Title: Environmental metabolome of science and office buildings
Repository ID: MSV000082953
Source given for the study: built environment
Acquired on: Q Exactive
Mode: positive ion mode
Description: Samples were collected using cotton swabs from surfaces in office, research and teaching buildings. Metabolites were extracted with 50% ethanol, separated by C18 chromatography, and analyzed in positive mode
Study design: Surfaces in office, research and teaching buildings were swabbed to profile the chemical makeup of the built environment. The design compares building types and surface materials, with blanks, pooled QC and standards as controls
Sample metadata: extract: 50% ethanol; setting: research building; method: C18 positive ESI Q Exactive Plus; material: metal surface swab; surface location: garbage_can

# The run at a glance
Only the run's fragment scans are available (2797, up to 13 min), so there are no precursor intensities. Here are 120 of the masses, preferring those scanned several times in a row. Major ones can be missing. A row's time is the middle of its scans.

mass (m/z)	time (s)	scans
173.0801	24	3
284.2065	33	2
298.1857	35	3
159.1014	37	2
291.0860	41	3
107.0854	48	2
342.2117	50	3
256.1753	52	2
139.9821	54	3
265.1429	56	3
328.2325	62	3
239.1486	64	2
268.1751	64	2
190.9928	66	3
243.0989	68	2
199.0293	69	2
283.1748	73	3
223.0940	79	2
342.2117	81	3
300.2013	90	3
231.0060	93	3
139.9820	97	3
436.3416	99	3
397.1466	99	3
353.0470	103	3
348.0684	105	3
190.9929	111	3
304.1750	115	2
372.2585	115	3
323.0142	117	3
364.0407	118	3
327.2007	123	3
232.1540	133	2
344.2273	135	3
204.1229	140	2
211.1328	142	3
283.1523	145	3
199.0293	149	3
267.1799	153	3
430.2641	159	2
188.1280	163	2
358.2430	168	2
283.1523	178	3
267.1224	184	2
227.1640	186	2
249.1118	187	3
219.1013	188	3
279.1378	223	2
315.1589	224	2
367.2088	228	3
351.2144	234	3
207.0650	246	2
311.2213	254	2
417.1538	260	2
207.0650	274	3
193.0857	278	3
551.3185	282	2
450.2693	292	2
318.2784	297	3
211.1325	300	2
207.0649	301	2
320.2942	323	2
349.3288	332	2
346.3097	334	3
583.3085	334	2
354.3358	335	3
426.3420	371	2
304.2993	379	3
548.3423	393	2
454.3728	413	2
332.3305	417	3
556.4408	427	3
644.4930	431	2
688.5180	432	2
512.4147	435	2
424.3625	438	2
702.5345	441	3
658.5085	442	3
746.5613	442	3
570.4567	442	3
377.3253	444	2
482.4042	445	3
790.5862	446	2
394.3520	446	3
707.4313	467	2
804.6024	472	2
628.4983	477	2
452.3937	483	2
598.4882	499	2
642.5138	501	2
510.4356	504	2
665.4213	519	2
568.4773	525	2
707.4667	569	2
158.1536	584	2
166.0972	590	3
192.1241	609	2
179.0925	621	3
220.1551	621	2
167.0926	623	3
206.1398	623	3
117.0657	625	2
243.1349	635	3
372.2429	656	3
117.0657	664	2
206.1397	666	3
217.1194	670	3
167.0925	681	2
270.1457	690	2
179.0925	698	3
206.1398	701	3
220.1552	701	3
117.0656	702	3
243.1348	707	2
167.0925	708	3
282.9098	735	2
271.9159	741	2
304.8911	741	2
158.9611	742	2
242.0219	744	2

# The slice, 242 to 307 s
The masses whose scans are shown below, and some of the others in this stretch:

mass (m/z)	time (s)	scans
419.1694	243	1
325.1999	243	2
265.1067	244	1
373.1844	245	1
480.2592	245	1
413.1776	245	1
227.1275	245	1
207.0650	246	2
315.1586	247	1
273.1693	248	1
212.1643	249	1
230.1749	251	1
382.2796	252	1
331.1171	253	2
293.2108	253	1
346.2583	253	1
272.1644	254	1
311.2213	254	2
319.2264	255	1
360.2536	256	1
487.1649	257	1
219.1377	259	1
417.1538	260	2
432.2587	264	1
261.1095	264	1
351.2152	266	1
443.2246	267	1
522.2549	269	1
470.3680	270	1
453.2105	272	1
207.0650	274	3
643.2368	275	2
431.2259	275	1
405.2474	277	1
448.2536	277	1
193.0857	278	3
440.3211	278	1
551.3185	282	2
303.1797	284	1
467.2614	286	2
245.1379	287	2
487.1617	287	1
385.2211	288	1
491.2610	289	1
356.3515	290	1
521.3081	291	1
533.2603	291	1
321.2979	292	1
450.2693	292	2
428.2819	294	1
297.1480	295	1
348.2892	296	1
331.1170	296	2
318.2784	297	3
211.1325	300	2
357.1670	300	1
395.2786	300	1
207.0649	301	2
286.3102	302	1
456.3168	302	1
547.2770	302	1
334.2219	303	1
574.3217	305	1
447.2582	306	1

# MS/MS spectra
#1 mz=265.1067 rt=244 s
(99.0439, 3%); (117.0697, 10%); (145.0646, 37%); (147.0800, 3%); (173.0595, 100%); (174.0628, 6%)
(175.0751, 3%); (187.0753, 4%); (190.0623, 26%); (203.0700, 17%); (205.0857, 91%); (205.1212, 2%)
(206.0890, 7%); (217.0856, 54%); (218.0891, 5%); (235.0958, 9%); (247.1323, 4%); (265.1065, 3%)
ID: Composition C14H17O5+; not identified further.
Annotated peaks:
  265.1065: C14H17O5+ (precursor)
  235.0958: C13H15O4+ loss of CH2O
  217.0856: C13H13O3+ loss of CH4O2
  205.0857: C12H13O3+ loss of C2H4O2
  203.0700: C12H11O3+ loss of C2H6O2
  190.0623: C11H10O3+•
  173.0595: C11H9O2+ loss of C3H8O3
  145.0646: C10H9O+
  117.0697: C9H9+

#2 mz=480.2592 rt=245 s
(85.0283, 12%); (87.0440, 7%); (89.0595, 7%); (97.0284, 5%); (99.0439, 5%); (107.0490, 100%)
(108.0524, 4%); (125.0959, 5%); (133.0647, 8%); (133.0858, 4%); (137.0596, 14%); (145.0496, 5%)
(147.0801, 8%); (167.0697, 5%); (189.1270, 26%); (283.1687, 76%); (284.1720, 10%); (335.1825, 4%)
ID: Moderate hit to 2-[1,7-bis(4-hydroxyphenyl)heptan-3-yloxy]-6-(hydroxymethyl)oxane-3,4,5-triol, OCC1OC(OC(CCCCc2ccc(O)cc2)CCc2ccc(O)cc2)C(O)C(O)C1O; C25H34O8 as [M+NH4]+. The formula is firmer than the structure. Compound class: Phenylpropanoids and polyketides / Diarylheptanoids.
Annotated peaks:
  283.1687: C19H23O2+
  189.1270: C13H17O+
  147.0801: C10H11O+
  145.0496: C6H9O4+
  133.0647: C9H9O+
  107.0490: C7H7O+
  97.0284: C5H5O2+
  85.0283: C4H5O2+

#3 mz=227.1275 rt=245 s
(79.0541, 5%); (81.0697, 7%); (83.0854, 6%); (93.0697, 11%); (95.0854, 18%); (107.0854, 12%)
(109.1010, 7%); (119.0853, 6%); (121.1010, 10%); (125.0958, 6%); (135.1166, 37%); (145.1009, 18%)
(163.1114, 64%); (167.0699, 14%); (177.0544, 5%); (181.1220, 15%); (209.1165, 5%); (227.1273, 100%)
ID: Composition C12H19O4+; not identified further. May be an in-source fragment.
Annotated peaks:
  227.1273: C12H19O4+ (precursor)
  209.1165: C12H17O3+ loss of H2O
  181.1220: C11H17O2+ loss of CH2O2
  167.0699: C9H11O3+ loss of C3H8O
  163.1114: C11H15O+ loss of CH2O2 + H2O
  145.1009: C11H13+
  135.1166: C10H15+ loss of C2H4O4
  125.0958: C8H13O+
  121.1010: C9H13+
  119.0853: C9H11+
  109.1010: C8H13+
  107.0854: C8H11+
  95.0854: C7H11+
  93.0697: C7H9+
  83.0854: C6H11+
  81.0697: C6H9+
  79.0541: C6H7+

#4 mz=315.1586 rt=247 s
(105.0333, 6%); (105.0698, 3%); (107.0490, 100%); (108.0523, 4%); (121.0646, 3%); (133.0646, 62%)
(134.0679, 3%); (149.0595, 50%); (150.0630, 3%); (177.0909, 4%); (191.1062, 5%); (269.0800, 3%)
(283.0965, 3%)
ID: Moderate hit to Platyphyllonol, O=C(CCc1ccc(O)cc1)CC(O)CCc1ccc(O)cc1; C19H22O4 as [M+H]+. The formula is firmer than the structure. Could also be 1-(3,4-dihydroxyphenyl)-7-(4-hydroxyphenyl)heptan-3-one (O=C(CCCCc1ccc(O)cc1)CCc1ccc(O)c(O)c1).
Annotated peaks:
  133.0646: C9H9O+
  121.0646: C8H9O+
  107.0490: C7H7O+
  105.0698: C8H9+

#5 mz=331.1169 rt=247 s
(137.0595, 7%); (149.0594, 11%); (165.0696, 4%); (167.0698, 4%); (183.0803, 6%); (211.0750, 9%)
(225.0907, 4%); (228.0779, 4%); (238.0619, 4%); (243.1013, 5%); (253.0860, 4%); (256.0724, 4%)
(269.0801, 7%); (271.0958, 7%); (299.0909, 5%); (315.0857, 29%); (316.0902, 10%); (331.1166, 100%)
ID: Ion C18H19O6+, likely [M+H]+ of C18H18O6; structure open.
Annotated peaks:
  331.1166: C18H19O6+ (precursor)
  315.0857: C17H15O6+ loss of CH4
  299.0909: C17H15O5+ loss of CH4O
  271.0958: C16H15O4+ loss of C2H4O2
  269.0801: C16H13O4+ loss of C2H6O2
  256.0724: C15H12O4+•
  253.0860: C16H13O3+ loss of C2H6O3
  243.1013: C15H15O3+ loss of C3H4O3
  238.0619: C15H10O3+•
  228.0779: C14H12O3+•
  225.0907: C15H13O2+
  211.0750: C14H11O2+
  183.0803: C13H11O+
  167.0698: C9H11O3+
  165.0696: C13H9+
  149.0594: C9H9O2+
  137.0595: C8H9O2+

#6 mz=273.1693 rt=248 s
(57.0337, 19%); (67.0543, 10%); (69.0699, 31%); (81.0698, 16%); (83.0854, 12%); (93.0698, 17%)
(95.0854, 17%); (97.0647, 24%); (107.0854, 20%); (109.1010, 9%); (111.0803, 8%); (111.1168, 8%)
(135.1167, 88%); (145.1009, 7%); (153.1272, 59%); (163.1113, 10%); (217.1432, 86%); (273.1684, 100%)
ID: Ion C14H25O5+, likely [M+H]+ of C14H24O5; structure open.
Annotated peaks:
  273.1684: C14H25O5+ (precursor)
  217.1432: C11H21O4+ loss of C3H4O
  163.1113: C11H15O+
  153.1272: C10H17O+
  145.1009: C11H13+
  135.1167: C10H15+
  111.1168: C8H15+
  111.0803: C7H11O+
  109.1010: C8H13+
  107.0854: C8H11+
  97.0647: C6H9O+
  95.0854: C7H11+
  93.0698: C7H9+
  83.0854: C6H11+
  81.0698: C6H9+
  69.0699: C5H9+
  67.0543: C5H7+
  57.0337: C3H5O+

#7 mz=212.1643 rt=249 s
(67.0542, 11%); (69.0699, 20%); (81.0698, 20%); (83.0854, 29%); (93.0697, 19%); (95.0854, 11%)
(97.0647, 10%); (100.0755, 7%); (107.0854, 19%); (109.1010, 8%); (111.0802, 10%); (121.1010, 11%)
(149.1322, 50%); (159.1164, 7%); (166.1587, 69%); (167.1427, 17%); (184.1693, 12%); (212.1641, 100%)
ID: Level 3: related to the [M+H-H2O]+ ion of Dodecanedioic acid, O=C(O)CCCCCCCCCCC(=O)O, with +HN -O (-0.9840 Da). 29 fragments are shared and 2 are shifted. That gives C12H22NO2+. The scaffold is a hypothesis.
Annotated peaks:
  212.1641: C12H22NO2+ (precursor)
  167.1427: C11H19O+ loss of CH3NO
  166.1587: C11H20N+ loss of CH2O2
  159.1164: C12H15+ loss of 2 H2O + NH3
  149.1322: C11H17+ loss of CH5NO2
  121.1010: C9H13+ loss of C3H9NO2
  111.0802: C7H11O+
  109.1010: C8H13+
  107.0854: C8H11+
  97.0647: C6H9O+
  95.0854: C7H11+
  93.0697: C7H9+
  83.0854: C6H11+
  81.0698: C6H9+
  69.0699: C5H9+
  67.0542: C5H7+

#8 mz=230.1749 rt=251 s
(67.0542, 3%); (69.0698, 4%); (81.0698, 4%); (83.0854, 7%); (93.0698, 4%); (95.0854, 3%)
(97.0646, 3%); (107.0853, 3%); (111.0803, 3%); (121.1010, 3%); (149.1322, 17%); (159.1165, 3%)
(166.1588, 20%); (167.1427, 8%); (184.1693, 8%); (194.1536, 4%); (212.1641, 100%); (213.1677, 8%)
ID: Ion C12H24NO3+, likely [M+H]+ of C12H23NO3; structure open. Likely class: Fatty Acyls.
Annotated peaks:
  212.1641: C12H22NO2+ loss of H2O
  184.1693: C11H22NO+ loss of CH2O2
  167.1427: C11H19O+ loss of CH5NO2
  166.1588: C11H20N+ loss of CH2O2 + H2O
  149.1322: C11H17+
  83.0854: C6H11+
  69.0698: C5H9+
Possible structures for C12H23NO3 [M+H]+ (probability):
  12-amino-12-oxododecanoic acid, NC(=O)CCCCCCCCCCC(=O)O (in silico): 21%
  other: 79%

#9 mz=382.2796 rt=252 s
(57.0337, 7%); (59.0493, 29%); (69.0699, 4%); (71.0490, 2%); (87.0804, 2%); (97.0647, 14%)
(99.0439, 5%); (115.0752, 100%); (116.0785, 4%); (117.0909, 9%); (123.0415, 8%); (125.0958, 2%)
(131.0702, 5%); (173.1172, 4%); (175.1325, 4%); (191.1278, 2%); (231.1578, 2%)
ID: Ion C18H40NO7+, likely [M+NH4]+ of C18H36O7; structure open. Likely class: Organooxygen compounds.
Annotated peaks:
  173.1172: C9H17O3+
  131.0702: C6H11O3+
  117.0909: C6H13O2+
  115.0752: C6H11O2+
  99.0439: C5H7O2+
  97.0647: C6H9O+
  69.0699: C5H9+
  59.0493: C3H7O+
  57.0337: C3H5O+

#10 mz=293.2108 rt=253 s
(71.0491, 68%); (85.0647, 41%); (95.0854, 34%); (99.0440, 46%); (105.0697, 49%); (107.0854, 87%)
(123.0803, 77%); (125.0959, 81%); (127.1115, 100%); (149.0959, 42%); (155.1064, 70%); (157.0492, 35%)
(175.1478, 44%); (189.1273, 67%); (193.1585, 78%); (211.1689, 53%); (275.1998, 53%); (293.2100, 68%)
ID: Composition C18H29O3+; not identified further.
Annotated peaks:
  293.2100: C18H29O3+ (precursor)
  275.1998: C18H27O2+ loss of H2O
  211.1689: C13H23O2+ loss of C5H6O
  193.1585: C13H21O+
  189.1273: C13H17O+
  175.1478: C13H19+
  155.1064: C9H15O2+
  149.0959: C10H13O+
  127.1115: C8H15O+
  125.0959: C8H13O+
  123.0803: C8H11O+
  107.0854: C8H11+
  105.0697: C8H9+
  99.0440: C5H7O2+
  95.0854: C7H11+
  85.0647: C5H9O+
  71.0491: C4H7O+

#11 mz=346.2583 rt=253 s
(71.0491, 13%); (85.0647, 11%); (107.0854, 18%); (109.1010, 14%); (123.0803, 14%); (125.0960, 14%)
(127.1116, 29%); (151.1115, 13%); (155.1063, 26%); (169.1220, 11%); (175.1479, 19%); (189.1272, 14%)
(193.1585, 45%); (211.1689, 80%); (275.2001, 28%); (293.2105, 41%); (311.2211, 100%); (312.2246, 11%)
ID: Ion C18H36NO5+, likely [M+NH4]+ of C18H32O5; structure open.
Annotated peaks:
  311.2211: C18H31O4+ loss of H2O + NH3
  293.2105: C18H29O3+ loss of 2 H2O + NH3
  275.2001: C18H27O2+
  211.1689: C13H23O2+
  189.1272: C13H17O+
  175.1479: C13H19+
  169.1220: C10H17O2+
  155.1063: C9H15O2+
  151.1115: C10H15O+
  127.1116: C8H15O+
  125.0960: C8H13O+
  123.0803: C8H11O+
  109.1010: C8H13+
  107.0854: C8H11+
  85.0647: C5H9O+
  71.0491: C4H7O+

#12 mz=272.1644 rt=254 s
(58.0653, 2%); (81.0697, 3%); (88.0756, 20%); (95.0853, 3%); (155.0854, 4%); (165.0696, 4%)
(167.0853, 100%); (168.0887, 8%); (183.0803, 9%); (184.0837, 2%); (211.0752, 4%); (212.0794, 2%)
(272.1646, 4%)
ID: Formula C17H21NO2, ion [M+H]+. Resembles Diphenhydramine-N-oxide (C[N+](C)([O-])CCOC(c1ccccc1)c1ccccc1) but not peak for peak; possibly an isomer.
Annotated peaks:
  272.1646: C17H22NO2+ (precursor)
  167.0853: C13H11+
  155.0854: C12H11+
  88.0756: C4H10NO+
  58.0653: C3H8N+

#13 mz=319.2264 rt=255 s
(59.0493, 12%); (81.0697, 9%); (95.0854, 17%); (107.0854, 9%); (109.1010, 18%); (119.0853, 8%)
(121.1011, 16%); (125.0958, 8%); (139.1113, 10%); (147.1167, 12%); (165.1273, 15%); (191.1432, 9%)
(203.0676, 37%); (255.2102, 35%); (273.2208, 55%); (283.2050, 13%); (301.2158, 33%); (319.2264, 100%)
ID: Composition C20H31O3+; not identified further.
Annotated peaks:
  319.2264: C20H31O3+ (precursor)
  301.2158: C20H29O2+ loss of H2O
  283.2050: C20H27O+ loss of 2 H2O
  273.2208: C19H29O+ loss of CH2O2
  255.2102: C19H27+ loss of CH2O2 + H2O
  191.1432: C13H19O+
  165.1273: C11H17O+
  147.1167: C11H15+
  139.1113: C9H15O+
  125.0958: C8H13O+
  121.1011: C9H13+
  119.0853: C9H11+
  109.1010: C8H13+
  107.0854: C8H11+
  95.0854: C7H11+
  81.0697: C6H9+
  59.0493: C3H7O+

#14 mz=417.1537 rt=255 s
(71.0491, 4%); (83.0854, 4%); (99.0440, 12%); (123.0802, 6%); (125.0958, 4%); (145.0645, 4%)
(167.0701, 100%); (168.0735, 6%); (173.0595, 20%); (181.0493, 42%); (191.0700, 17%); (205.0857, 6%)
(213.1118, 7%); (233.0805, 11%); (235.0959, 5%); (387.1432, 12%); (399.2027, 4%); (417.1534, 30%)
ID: Composition C22H25O8+; not identified further.
Annotated peaks:
  417.1534: C22H25O8+ (precursor)
  387.1432: C21H23O7+ loss of CH2O
  235.0959: C13H15O4+
  233.0805: C13H13O4+
  213.1118: C11H17O4+
  205.0857: C12H13O3+
  191.0700: C11H11O3+
  181.0493: C9H9O4+
  173.0595: C11H9O2+
  167.0701: C9H11O3+
  125.0958: C8H13O+
  123.0802: C8H11O+
  99.0440: C5H7O2+
  83.0854: C6H11+

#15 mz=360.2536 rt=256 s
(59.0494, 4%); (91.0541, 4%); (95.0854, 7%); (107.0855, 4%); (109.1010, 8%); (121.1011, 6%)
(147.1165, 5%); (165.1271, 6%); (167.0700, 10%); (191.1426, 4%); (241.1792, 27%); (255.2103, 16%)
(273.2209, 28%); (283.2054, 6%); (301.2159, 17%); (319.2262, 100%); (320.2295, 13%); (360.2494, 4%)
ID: Composition C22H34NO3+; not identified further.
Annotated peaks:
  360.2494: C22H34NO3+ (precursor)
  319.2262: C20H31O3+ loss of C2H3N
  301.2159: C20H29O2+ loss of C2H5NO
  283.2054: C20H27O+ loss of C2H7NO2
  273.2209: C19H29O+ loss of C3H5NO2
  255.2103: C19H27+
  241.1792: C14H25O3+
  167.0700: C9H11O3+
  165.1271: C11H17O+
  147.1165: C11H15+
  121.1011: C9H13+
  109.1010: C8H13+
  95.0854: C7H11+
  91.0541: C7H7+
  59.0494: C3H7O+

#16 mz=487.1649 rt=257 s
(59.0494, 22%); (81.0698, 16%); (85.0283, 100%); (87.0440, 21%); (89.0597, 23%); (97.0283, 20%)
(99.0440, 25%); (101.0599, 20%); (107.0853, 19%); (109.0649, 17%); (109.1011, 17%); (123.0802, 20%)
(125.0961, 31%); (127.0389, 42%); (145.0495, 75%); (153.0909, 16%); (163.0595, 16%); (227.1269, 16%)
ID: Composition C18H31O15+; not identified further.
Annotated peaks:
  227.1269: C12H19O4+
  163.0595: C6H11O5+
  153.0909: C9H13O2+
  145.0495: C6H9O4+
  127.0389: C6H7O3+
  125.0961: C8H13O+
  123.0802: C8H11O+
  109.1011: C8H13+
  109.0649: C7H9O+
  107.0853: C8H11+
  101.0599: C5H9O2+
  99.0440: C5H7O2+
  97.0283: C5H5O2+
  89.0597: C4H9O2+
  87.0440: C4H7O2+
  85.0283: C4H5O2+
  81.0698: C6H9+
  59.0494: C3H7O+

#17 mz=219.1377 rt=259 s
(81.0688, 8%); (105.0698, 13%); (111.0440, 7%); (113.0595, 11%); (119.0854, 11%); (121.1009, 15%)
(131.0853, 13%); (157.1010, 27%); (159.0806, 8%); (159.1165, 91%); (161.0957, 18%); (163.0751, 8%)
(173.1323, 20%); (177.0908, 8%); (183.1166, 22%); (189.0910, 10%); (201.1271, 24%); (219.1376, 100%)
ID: Composition C14H19O2+; not identified further. May be an in-source fragment.
Annotated peaks:
  219.1376: C14H19O2+ (precursor)
  201.1271: C14H17O+ loss of H2O
  189.0910: C12H13O2+ loss of C2H6
  183.1166: C14H15+ loss of 2 H2O
  177.0908: C11H13O2+ loss of C3H6
  173.1323: C13H17+ loss of CH2O2
  163.0751: C10H11O2+ loss of C4H8
  161.0957: C11H13O+ loss of C3H6O
  159.1165: C12H15+ loss of C2H4O2
  159.0806: C11H11O+ loss of C3H8O
  157.1010: C12H13+ loss of C2H6O2
  131.0853: C10H11+ loss of C4H8O2
  121.1009: C9H13+ loss of C5H6O2
  119.0854: C9H11+
  113.0595: C6H9O2+
  111.0440: C6H7O2+
  105.0698: C8H9+
  81.0688: C6H9+

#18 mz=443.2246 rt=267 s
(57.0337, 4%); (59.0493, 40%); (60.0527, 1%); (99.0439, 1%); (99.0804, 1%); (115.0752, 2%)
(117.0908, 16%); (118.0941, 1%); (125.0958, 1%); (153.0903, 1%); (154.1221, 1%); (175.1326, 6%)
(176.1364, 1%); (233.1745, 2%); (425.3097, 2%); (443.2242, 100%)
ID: Ion formula probably C20H36NaO9+. This ion alone may not settle the call.
Annotated peaks:
  443.2242: C20H36NaO9+ (precursor)
  233.1745: C12H25O4+
  175.1326: C9H19O3+
  117.0908: C6H13O2+
  59.0493: C3H7O+
  57.0337: C3H5O+

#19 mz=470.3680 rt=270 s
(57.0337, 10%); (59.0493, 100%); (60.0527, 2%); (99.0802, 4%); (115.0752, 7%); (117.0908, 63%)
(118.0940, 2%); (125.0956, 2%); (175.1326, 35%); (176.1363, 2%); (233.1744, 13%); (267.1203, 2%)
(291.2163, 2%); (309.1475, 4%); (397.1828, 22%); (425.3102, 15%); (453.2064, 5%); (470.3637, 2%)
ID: Ion C23H52NO8+, likely [M+NH4]+ of C23H48O8; structure open.
Annotated peaks:
  470.3637: C23H52NO8+ (precursor)
  425.3102: C21H45O8+ loss of C2H7N
  233.1744: C12H25O4+
  175.1326: C9H19O3+
  117.0908: C6H13O2+
  115.0752: C6H11O2+
  99.0802: C6H11O+
  59.0493: C3H7O+
  57.0337: C3H5O+
Possible structures for C23H48O8 [M+NH4]+ (probability):
  CCOCC(C)OCC(C)OCC(C)OCC(C)OCC(C)OCC(C)OCC(C)O: 19%
  CCOC(C)COC(C)COC(C)COC(C)COC(C)COC(C)COC(C)CO: 18%
  other: 63%

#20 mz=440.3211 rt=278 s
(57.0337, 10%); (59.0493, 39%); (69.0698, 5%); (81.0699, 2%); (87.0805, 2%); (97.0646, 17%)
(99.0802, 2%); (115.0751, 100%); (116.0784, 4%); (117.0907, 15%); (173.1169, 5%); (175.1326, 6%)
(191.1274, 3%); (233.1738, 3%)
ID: Ion C21H46NO8+, likely [M+NH4]+ of C21H42O8; structure open. Likely class: Organooxygen compounds.
Annotated peaks:
  175.1326: C9H19O3+
  173.1169: C9H17O3+
  117.0907: C6H13O2+
  115.0751: C6H11O2+
  97.0646: C6H9O+
  69.0698: C5H9+
  59.0493: C3H7O+
  57.0337: C3H5O+
Possible structures for C21H42O8 [M+NH4]+ (probability):
  CC(O)COC(C)COC(C)COC(C)COC(C)COC(C)COCC1CO1 (in silico): 10%
  CC(=O)COC(C)COC(C)COC(C)COC(C)COC(C)COC(C)CO (in silico): 3%
  other: 87%

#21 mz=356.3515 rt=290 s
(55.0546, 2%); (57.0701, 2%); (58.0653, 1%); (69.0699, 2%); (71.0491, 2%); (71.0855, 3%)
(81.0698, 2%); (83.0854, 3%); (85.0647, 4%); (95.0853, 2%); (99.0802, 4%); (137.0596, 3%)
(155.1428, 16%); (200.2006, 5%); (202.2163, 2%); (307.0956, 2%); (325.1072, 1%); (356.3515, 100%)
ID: Ion formula probably C22H46NO2+.
Annotated peaks:
  356.3515: C22H46NO2+ (precursor)
  202.2163: C12H28NO+
  200.2006: C12H26NO+
  155.1428: C10H19O+
  99.0802: C6H11O+
  95.0853: C7H11+
  85.0647: C5H9O+
  83.0854: C6H11+
  81.0698: C6H9+
  71.0855: C5H11+
  71.0491: C4H7O+
  69.0699: C5H9+
  58.0653: C3H8N+
  57.0701: C4H9+
  55.0546: C4H7+

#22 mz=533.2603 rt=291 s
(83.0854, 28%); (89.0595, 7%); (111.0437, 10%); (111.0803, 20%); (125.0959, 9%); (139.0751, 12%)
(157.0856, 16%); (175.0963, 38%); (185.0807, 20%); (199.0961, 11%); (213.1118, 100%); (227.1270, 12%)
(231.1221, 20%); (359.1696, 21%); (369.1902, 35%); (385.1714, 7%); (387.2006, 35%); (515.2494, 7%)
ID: Ion formula probably C25H41O12+.
Annotated peaks:
  515.2494: C25H39O11+ loss of H2O
  387.2006: C19H31O8+
  369.1902: C19H29O7+
  359.1696: C17H27O8+
  231.1221: C11H19O5+
  227.1270: C12H19O4+
  213.1118: C11H17O4+
  199.0961: C10H15O4+
  185.0807: C9H13O4+
  175.0963: C8H15O4+
  157.0856: C8H13O3+
  139.0751: C8H11O2+
  125.0959: C8H13O+
  111.0803: C7H11O+
  111.0437: C6H7O2+
  89.0595: C4H9O2+
  83.0854: C6H11+

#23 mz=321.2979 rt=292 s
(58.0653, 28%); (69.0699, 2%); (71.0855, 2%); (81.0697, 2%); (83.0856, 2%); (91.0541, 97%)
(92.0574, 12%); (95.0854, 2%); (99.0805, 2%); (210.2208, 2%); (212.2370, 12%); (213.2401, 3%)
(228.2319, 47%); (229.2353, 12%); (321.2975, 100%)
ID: Composition C21H38NO+; not identified further. The selected precursor is its M+1 isotope peak.

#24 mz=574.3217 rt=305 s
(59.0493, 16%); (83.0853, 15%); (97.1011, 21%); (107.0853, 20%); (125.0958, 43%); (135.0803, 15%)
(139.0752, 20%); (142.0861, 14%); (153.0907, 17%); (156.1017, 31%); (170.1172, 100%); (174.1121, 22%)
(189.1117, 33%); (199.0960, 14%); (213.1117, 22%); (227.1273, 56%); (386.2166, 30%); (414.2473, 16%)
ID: Ion C28H48NO11+, likely [M+H]+ of C28H47NO11; structure open. Likely class: Glycerolipids.
Annotated peaks:
  414.2473: C21H36NO7+
  386.2166: C19H32NO7+
  227.1273: C12H19O4+
  213.1117: C11H17O4+
  199.0960: C10H15O4+
  189.1117: C9H17O4+
  174.1121: C8H16NO3+
  170.1172: C9H16NO2+
  156.1017: C8H14NO2+
  153.0907: C9H13O2+
  142.0861: C7H12NO2+
  139.0752: C8H11O2+
  135.0803: C9H11O+
  125.0958: C8H13O+
  107.0853: C8H11+
  97.1011: C7H13+
  83.0853: C6H11+
  59.0493: C3H7O+

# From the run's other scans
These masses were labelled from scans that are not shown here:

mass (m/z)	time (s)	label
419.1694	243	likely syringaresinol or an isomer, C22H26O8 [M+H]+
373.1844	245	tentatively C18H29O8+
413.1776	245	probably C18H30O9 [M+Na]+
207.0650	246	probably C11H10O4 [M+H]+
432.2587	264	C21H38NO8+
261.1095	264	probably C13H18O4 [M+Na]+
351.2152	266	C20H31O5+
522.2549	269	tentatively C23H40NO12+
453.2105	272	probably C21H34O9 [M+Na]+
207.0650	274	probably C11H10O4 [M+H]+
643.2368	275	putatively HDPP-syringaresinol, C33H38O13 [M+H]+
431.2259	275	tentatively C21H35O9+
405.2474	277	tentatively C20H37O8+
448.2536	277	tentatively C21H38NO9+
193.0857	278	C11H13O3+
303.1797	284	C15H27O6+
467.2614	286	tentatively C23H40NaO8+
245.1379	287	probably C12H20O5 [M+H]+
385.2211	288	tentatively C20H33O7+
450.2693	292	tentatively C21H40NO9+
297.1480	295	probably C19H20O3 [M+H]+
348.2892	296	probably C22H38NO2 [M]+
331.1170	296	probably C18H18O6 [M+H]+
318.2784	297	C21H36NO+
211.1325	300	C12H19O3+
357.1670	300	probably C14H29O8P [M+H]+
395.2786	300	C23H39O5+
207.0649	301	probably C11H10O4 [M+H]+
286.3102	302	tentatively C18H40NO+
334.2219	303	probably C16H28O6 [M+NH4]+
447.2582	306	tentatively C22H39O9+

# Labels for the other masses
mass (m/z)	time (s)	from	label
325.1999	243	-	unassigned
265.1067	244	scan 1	C14H17O5+
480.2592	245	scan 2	tentatively 2-[1,7-bis(4-hydroxyphenyl)heptan-3-yloxy]-6-(hydroxymethyl)oxane-3,4,5-triol or an isomer, C25H34O8 [M+NH4]+
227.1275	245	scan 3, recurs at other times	C12H19O4+ (perhaps background, or a peak's tail)
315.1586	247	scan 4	tentatively Platyphyllonol or an isomer, C19H22O4 [M+H]+
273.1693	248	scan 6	probably C14H24O5 [M+H]+
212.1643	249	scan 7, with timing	probably [M+H-H2O]+ of the molecule that gives 230.1749 (C12H23NO3)
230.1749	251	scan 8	probably C12H23NO3 [M+H]+
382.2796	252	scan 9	probably C18H36O7 [M+NH4]+
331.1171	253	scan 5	probably C18H18O6 [M+H]+
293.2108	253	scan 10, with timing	probably [M+H-2H2O]+ of the molecule that gives 346.2583 (C18H32O5)
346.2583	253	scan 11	probably C18H32O5 [M+NH4]+
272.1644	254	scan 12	tentatively Diphenhydramine-N-oxide or an isomer, C17H21NO2 [M+H]+
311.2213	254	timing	probably [M+H-H2O]+ of the molecule that gives 346.2583 (C18H32O5)
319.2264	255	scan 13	C20H31O3+
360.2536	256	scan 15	C22H34NO3+
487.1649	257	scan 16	C18H31O15+
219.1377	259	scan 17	C14H19O2+
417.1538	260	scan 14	C22H25O8+
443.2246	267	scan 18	tentatively C20H36NaO9+
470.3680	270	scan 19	probably C23H48O8 [M+NH4]+
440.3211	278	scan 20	probably C21H42O8 [M+NH4]+
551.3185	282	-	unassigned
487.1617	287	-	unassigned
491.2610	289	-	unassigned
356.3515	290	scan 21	tentatively C22H46NO2+
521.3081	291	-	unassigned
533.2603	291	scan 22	tentatively C25H41O12+
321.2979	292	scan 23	perhaps an isotope peak of C21H38NO+
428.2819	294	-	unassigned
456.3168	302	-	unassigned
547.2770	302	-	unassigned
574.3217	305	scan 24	probably C28H47NO11 [M+H]+

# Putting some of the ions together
- At 251 s, 2 masses probably come from one molecule, C12H23NO3: 230.1749 [M+H]+ and 212.1643 [M+H-H2O]+.
- At 253 s, 3 masses probably come from one molecule, C18H32O5: 346.2583 [M+NH4]+, 311.2213 [M+H-H2O]+ and 293.2108 [M+H-2H2O]+.